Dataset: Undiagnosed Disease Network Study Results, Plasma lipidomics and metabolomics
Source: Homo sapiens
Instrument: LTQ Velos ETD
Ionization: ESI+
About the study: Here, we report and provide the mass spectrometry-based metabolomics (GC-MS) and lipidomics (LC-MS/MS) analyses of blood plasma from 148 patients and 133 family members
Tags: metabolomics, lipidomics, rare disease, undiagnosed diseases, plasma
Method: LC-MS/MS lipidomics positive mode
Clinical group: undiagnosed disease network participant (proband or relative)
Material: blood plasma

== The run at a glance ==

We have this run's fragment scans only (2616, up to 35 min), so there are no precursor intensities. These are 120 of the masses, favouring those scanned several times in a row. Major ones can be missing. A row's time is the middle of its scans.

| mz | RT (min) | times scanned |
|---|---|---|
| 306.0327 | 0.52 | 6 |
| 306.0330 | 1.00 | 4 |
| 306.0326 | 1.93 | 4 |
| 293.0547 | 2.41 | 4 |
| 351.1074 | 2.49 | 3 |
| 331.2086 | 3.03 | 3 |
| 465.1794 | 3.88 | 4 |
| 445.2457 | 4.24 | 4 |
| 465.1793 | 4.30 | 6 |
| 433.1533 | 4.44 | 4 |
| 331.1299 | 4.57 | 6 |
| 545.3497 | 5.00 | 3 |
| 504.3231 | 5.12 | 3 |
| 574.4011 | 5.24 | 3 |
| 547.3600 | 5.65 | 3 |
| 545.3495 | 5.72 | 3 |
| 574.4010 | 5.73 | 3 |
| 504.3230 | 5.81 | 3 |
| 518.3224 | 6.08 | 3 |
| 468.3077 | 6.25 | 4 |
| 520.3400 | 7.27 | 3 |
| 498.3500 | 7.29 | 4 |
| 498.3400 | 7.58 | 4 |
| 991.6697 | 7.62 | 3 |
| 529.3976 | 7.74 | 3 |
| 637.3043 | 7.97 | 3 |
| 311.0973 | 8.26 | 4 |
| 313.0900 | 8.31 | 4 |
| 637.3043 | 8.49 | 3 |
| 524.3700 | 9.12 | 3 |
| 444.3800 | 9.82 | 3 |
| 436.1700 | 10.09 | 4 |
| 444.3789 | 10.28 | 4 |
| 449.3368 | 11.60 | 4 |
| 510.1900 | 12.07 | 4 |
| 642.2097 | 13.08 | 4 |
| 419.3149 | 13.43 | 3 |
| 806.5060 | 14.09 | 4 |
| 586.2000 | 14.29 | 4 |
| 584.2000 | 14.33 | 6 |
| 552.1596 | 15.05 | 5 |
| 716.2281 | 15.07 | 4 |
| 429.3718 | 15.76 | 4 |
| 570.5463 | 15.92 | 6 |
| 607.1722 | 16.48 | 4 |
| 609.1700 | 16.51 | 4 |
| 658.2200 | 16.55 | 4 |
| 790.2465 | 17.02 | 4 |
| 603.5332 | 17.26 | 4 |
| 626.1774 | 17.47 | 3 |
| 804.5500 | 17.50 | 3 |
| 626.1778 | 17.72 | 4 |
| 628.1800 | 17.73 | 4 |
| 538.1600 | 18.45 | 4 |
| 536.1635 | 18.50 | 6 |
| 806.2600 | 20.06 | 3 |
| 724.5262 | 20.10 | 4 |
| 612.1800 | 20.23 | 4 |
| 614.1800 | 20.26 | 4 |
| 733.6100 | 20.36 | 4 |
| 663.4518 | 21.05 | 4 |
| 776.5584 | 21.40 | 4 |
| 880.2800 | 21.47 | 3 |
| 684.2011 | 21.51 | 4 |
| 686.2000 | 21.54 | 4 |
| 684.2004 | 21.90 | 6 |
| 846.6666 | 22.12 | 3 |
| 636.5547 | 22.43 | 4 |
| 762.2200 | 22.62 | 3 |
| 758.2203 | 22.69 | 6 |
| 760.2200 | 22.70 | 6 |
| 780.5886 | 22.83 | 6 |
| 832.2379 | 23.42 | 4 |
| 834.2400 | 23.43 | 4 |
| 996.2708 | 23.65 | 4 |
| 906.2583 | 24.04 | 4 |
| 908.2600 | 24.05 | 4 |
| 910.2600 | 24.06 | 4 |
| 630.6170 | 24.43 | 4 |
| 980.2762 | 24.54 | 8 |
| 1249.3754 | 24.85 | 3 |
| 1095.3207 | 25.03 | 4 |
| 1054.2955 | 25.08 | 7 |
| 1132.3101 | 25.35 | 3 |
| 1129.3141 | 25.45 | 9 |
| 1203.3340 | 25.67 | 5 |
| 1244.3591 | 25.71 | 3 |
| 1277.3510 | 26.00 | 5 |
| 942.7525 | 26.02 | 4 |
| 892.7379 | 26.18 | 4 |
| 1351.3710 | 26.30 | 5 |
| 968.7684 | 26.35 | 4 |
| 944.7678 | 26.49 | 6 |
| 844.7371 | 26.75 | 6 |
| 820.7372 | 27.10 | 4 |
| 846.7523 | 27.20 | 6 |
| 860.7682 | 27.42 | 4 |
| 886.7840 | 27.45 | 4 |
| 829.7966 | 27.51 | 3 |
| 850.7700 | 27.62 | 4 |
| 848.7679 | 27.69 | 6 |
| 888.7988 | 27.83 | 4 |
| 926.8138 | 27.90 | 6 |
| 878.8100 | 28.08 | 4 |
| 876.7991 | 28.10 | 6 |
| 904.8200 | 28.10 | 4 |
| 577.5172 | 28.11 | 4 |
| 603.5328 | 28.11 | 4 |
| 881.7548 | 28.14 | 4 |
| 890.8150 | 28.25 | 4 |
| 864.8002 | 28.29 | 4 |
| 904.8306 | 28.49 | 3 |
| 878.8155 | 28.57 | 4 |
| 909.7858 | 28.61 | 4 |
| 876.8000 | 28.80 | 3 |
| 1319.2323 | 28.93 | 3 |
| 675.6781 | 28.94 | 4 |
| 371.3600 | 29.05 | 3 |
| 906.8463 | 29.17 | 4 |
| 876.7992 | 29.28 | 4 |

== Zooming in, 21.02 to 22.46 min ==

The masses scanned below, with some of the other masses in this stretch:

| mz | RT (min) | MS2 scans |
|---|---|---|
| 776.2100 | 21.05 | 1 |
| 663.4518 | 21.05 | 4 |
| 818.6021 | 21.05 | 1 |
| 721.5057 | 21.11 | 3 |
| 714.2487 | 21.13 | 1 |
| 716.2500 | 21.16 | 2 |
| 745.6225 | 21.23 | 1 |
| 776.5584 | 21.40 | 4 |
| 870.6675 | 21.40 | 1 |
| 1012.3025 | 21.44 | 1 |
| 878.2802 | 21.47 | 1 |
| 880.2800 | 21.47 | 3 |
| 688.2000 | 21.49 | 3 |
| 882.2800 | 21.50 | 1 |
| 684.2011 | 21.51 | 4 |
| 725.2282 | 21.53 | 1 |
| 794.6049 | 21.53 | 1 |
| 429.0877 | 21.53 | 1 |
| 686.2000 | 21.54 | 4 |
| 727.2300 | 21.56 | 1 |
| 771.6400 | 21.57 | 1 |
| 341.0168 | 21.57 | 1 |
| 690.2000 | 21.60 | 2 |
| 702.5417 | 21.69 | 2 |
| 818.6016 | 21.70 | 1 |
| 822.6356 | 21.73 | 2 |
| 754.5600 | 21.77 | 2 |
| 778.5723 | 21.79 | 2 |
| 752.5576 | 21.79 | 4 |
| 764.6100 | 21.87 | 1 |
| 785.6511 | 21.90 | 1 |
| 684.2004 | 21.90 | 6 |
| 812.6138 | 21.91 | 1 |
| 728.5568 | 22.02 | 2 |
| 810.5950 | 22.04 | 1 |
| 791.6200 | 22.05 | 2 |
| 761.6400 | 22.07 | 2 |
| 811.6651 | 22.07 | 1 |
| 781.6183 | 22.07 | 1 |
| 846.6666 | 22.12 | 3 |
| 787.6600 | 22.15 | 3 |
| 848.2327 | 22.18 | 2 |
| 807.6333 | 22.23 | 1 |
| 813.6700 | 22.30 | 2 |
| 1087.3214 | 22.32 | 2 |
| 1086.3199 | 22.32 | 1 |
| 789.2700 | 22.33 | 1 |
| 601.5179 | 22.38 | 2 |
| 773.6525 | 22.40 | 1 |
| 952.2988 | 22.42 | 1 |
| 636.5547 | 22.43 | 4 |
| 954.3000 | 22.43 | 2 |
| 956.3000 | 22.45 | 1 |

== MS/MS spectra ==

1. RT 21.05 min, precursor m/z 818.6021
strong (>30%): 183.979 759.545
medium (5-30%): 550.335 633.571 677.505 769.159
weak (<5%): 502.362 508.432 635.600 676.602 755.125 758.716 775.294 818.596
A weak lead: PC O-40:7, C48H84NO7P, [M+H]+. A better scan would help confirm this. Estimated probability 0.67.

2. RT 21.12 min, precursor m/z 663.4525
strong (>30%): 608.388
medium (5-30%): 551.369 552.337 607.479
The ion is C42H64O4P+. A better scan would help confirm this. Much of the strong signal is not assigned to this ion.

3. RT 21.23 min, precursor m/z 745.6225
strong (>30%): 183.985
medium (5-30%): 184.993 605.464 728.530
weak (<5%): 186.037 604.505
Best ion formula, uncertain: C42H86N2O6P+. A better scan would help confirm this. Much of the strong signal is not assigned to this ion.

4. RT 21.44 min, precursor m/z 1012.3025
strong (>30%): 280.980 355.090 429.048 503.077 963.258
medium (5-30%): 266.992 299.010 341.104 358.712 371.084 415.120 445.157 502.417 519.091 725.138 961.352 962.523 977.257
Reads as siloxane background ion. A better scan would help confirm this. Estimated probability 0.93.

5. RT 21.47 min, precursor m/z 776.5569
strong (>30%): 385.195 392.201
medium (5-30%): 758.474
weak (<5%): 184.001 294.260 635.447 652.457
Best ion formula, uncertain: C45H79NO7P+.

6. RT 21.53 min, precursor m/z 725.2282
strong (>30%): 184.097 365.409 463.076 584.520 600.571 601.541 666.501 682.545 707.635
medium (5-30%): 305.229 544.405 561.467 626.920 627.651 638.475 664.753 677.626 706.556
Best ion formula, uncertain: C33H41O18+. A better scan would help confirm this. Much of the strong signal is not assigned to this ion.

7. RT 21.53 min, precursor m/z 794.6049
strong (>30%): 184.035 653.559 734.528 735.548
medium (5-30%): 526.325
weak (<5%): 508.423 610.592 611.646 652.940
Best ion formula, uncertain: C46H85NO7P+.

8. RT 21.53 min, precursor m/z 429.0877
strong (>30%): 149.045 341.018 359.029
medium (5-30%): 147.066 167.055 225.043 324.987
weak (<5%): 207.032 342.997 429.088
Reads as siloxane background ion. Estimated probability 0.95.

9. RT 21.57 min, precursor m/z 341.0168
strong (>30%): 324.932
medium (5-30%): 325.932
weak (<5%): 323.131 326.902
Reads as inorganic or metal-containing ion. Estimated probability 0.65.

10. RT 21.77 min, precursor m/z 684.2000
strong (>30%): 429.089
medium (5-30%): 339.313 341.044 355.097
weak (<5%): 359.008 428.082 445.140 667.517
Reads as siloxane background ion. Estimated probability 0.95.

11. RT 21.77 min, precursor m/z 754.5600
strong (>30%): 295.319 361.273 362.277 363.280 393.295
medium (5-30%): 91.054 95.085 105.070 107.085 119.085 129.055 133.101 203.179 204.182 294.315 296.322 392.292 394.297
Small ions: 133.101 C10H13+, 129.055 C6H9O3+, 119.085 C9H11+, 107.085 C8H11+, 105.070 C8H9+, 95.085 C7H11+, 91.054 C7H7+.

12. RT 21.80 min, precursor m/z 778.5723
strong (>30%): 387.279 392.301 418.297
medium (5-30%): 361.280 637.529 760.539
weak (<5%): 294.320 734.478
Best ion formula, uncertain: C45H81NO7P+.

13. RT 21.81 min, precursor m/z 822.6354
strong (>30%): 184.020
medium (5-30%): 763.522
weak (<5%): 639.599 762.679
Best ion formula, uncertain: C48H89NO7P+. A better scan would help confirm this. Much of the strong signal is not assigned to this ion.

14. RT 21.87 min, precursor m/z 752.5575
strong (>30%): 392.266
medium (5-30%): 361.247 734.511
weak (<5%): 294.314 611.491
Best ion formula, uncertain: C43H79NO7P+.

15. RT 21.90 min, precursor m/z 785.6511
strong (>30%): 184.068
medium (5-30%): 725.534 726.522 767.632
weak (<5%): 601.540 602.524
The ion is C45H90N2O6P+.

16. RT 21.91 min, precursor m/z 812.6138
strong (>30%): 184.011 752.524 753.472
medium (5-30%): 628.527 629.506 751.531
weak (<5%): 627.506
The ion is C46H87NO8P+. A better scan would help confirm this. Much of the strong signal is not assigned to this ion.

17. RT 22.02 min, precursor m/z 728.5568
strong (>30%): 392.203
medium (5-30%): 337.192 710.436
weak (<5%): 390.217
The ion is C41H79NO7P+. A better scan would help confirm this.

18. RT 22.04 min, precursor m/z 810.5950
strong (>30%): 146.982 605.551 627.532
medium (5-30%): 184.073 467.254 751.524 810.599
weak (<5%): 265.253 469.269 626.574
Best ion formula, uncertain: C44H86NNaO8P+. A better scan would help confirm this. Estimated probability 0.88.
Peak formulas, by exact mass: 146.982 = C2H5NaO4P+; 467.254 = C23H41NaO6P+; 605.551 = C39H73O4+; 751.524 = C41H77NaO8P+ loss of C3H9N; 810.599 = C44H86NNaO8P+ precursor

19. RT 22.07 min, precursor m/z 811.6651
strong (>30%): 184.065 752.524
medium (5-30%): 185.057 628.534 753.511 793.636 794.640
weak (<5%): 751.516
A weak lead: SM 42:3;O2, C47H91N2O6P, [M+H]+. A better scan would help confirm this. Estimated probability 0.56.
Peak formulas, by exact mass: 185.057 = C5H14O5P+; 793.636 = C47H88NO6P+•; 794.640 = C47H89NO6P+ loss of NH3

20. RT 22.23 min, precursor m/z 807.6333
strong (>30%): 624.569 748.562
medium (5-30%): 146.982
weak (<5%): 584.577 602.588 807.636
A weak lead: SM 40:2;O2, C45H89N2O6P, [M+Na]+. Estimated probability 0.51.
Peak formulas, by exact mass: 146.982 = C2H5NaO4P+; 748.562 = C42H80NNaO6P+ loss of C3H9N; 807.636 = C45H89N2NaO6P+ precursor

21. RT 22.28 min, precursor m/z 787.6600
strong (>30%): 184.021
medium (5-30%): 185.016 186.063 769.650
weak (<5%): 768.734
Best ion formula, uncertain: C45H90N2O6P+. The selected precursor is its M+2 isotope peak.

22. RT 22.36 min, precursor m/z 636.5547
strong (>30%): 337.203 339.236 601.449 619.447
Best ion formula, uncertain: C39H74NO5+. A better scan would help confirm this. Much of the strong signal is not assigned to this ion.

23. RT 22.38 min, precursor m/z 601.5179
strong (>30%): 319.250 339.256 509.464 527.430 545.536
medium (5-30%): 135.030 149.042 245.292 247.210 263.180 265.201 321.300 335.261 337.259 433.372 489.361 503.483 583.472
Best ion formula, uncertain: C39H69O4+. A better scan would help confirm this. Much of the strong signal is not assigned to this ion.

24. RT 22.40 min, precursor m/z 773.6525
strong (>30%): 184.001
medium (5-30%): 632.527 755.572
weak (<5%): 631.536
Probably SM 39:1;O2, C44H89N2O6P, as [M+H]+. A better scan would help confirm this. Estimated probability 0.80.
Peak formulas, by exact mass: 184.001 = C3H7NO6P+

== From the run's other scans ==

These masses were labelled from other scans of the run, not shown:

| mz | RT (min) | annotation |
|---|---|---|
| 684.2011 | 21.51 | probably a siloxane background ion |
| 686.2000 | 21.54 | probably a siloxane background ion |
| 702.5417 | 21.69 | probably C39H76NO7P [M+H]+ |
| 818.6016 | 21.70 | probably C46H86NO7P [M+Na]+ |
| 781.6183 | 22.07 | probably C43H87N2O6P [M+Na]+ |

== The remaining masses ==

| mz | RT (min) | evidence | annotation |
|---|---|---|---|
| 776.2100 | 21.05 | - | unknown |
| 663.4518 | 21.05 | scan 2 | probably C42H64O4P+ (the spectrum may be mixed) |
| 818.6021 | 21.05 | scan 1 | tentatively PC O-40:7, C48H84NO7P [M+H]+ |
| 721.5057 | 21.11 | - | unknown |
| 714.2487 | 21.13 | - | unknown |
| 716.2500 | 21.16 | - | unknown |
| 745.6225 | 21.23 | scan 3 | tentatively C42H86N2O6P+ (the spectrum may be mixed) |
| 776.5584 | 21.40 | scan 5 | tentatively C45H79NO7P+ |
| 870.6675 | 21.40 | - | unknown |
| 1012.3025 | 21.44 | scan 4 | probably a siloxane background ion |
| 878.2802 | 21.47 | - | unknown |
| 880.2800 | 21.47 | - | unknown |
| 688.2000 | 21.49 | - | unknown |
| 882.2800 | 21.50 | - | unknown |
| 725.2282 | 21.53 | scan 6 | tentatively C33H41O18+ (the spectrum may be mixed) |
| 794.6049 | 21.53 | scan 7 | tentatively C46H85NO7P+ |
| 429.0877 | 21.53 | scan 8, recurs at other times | probably a siloxane background ion (perhaps background, or a peak's tail) |
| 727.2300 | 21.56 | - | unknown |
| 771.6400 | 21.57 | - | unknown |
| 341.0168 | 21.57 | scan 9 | probably an inorganic or metal-containing ion |
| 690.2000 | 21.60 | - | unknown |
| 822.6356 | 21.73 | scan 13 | tentatively C48H89NO7P+ (the spectrum may be mixed) |
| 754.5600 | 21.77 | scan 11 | unknown |
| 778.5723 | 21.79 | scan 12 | tentatively C45H81NO7P+ |
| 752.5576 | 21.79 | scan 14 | tentatively C43H79NO7P+ |
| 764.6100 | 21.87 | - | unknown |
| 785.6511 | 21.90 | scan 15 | probably C45H90N2O6P+ |
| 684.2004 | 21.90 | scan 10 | probably a siloxane background ion |
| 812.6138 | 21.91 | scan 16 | probably C46H87NO8P+ (the spectrum may be mixed) |
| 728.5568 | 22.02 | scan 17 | probably C41H79NO7P+ |
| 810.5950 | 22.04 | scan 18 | tentatively C44H86NNaO8P+ |
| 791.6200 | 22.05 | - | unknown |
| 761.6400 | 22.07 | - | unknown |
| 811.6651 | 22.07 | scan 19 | tentatively SM 42:3;O2, C47H91N2O6P [M+H]+ |
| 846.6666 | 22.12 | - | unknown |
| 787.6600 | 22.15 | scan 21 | perhaps an isotope peak of C45H90N2O6P+ |
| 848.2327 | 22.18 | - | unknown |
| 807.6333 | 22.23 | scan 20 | tentatively SM 40:2;O2, C45H89N2O6P [M+Na]+ |
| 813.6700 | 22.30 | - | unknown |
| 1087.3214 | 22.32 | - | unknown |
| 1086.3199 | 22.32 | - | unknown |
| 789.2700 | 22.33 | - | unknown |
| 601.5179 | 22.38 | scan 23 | tentatively C39H69O4+ (the spectrum may be mixed) |
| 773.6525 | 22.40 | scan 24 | likely SM 39:1;O2, C44H89N2O6P [M+H]+ |
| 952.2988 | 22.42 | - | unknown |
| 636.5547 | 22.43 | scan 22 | tentatively C39H74NO5+ (the spectrum may be mixed) |
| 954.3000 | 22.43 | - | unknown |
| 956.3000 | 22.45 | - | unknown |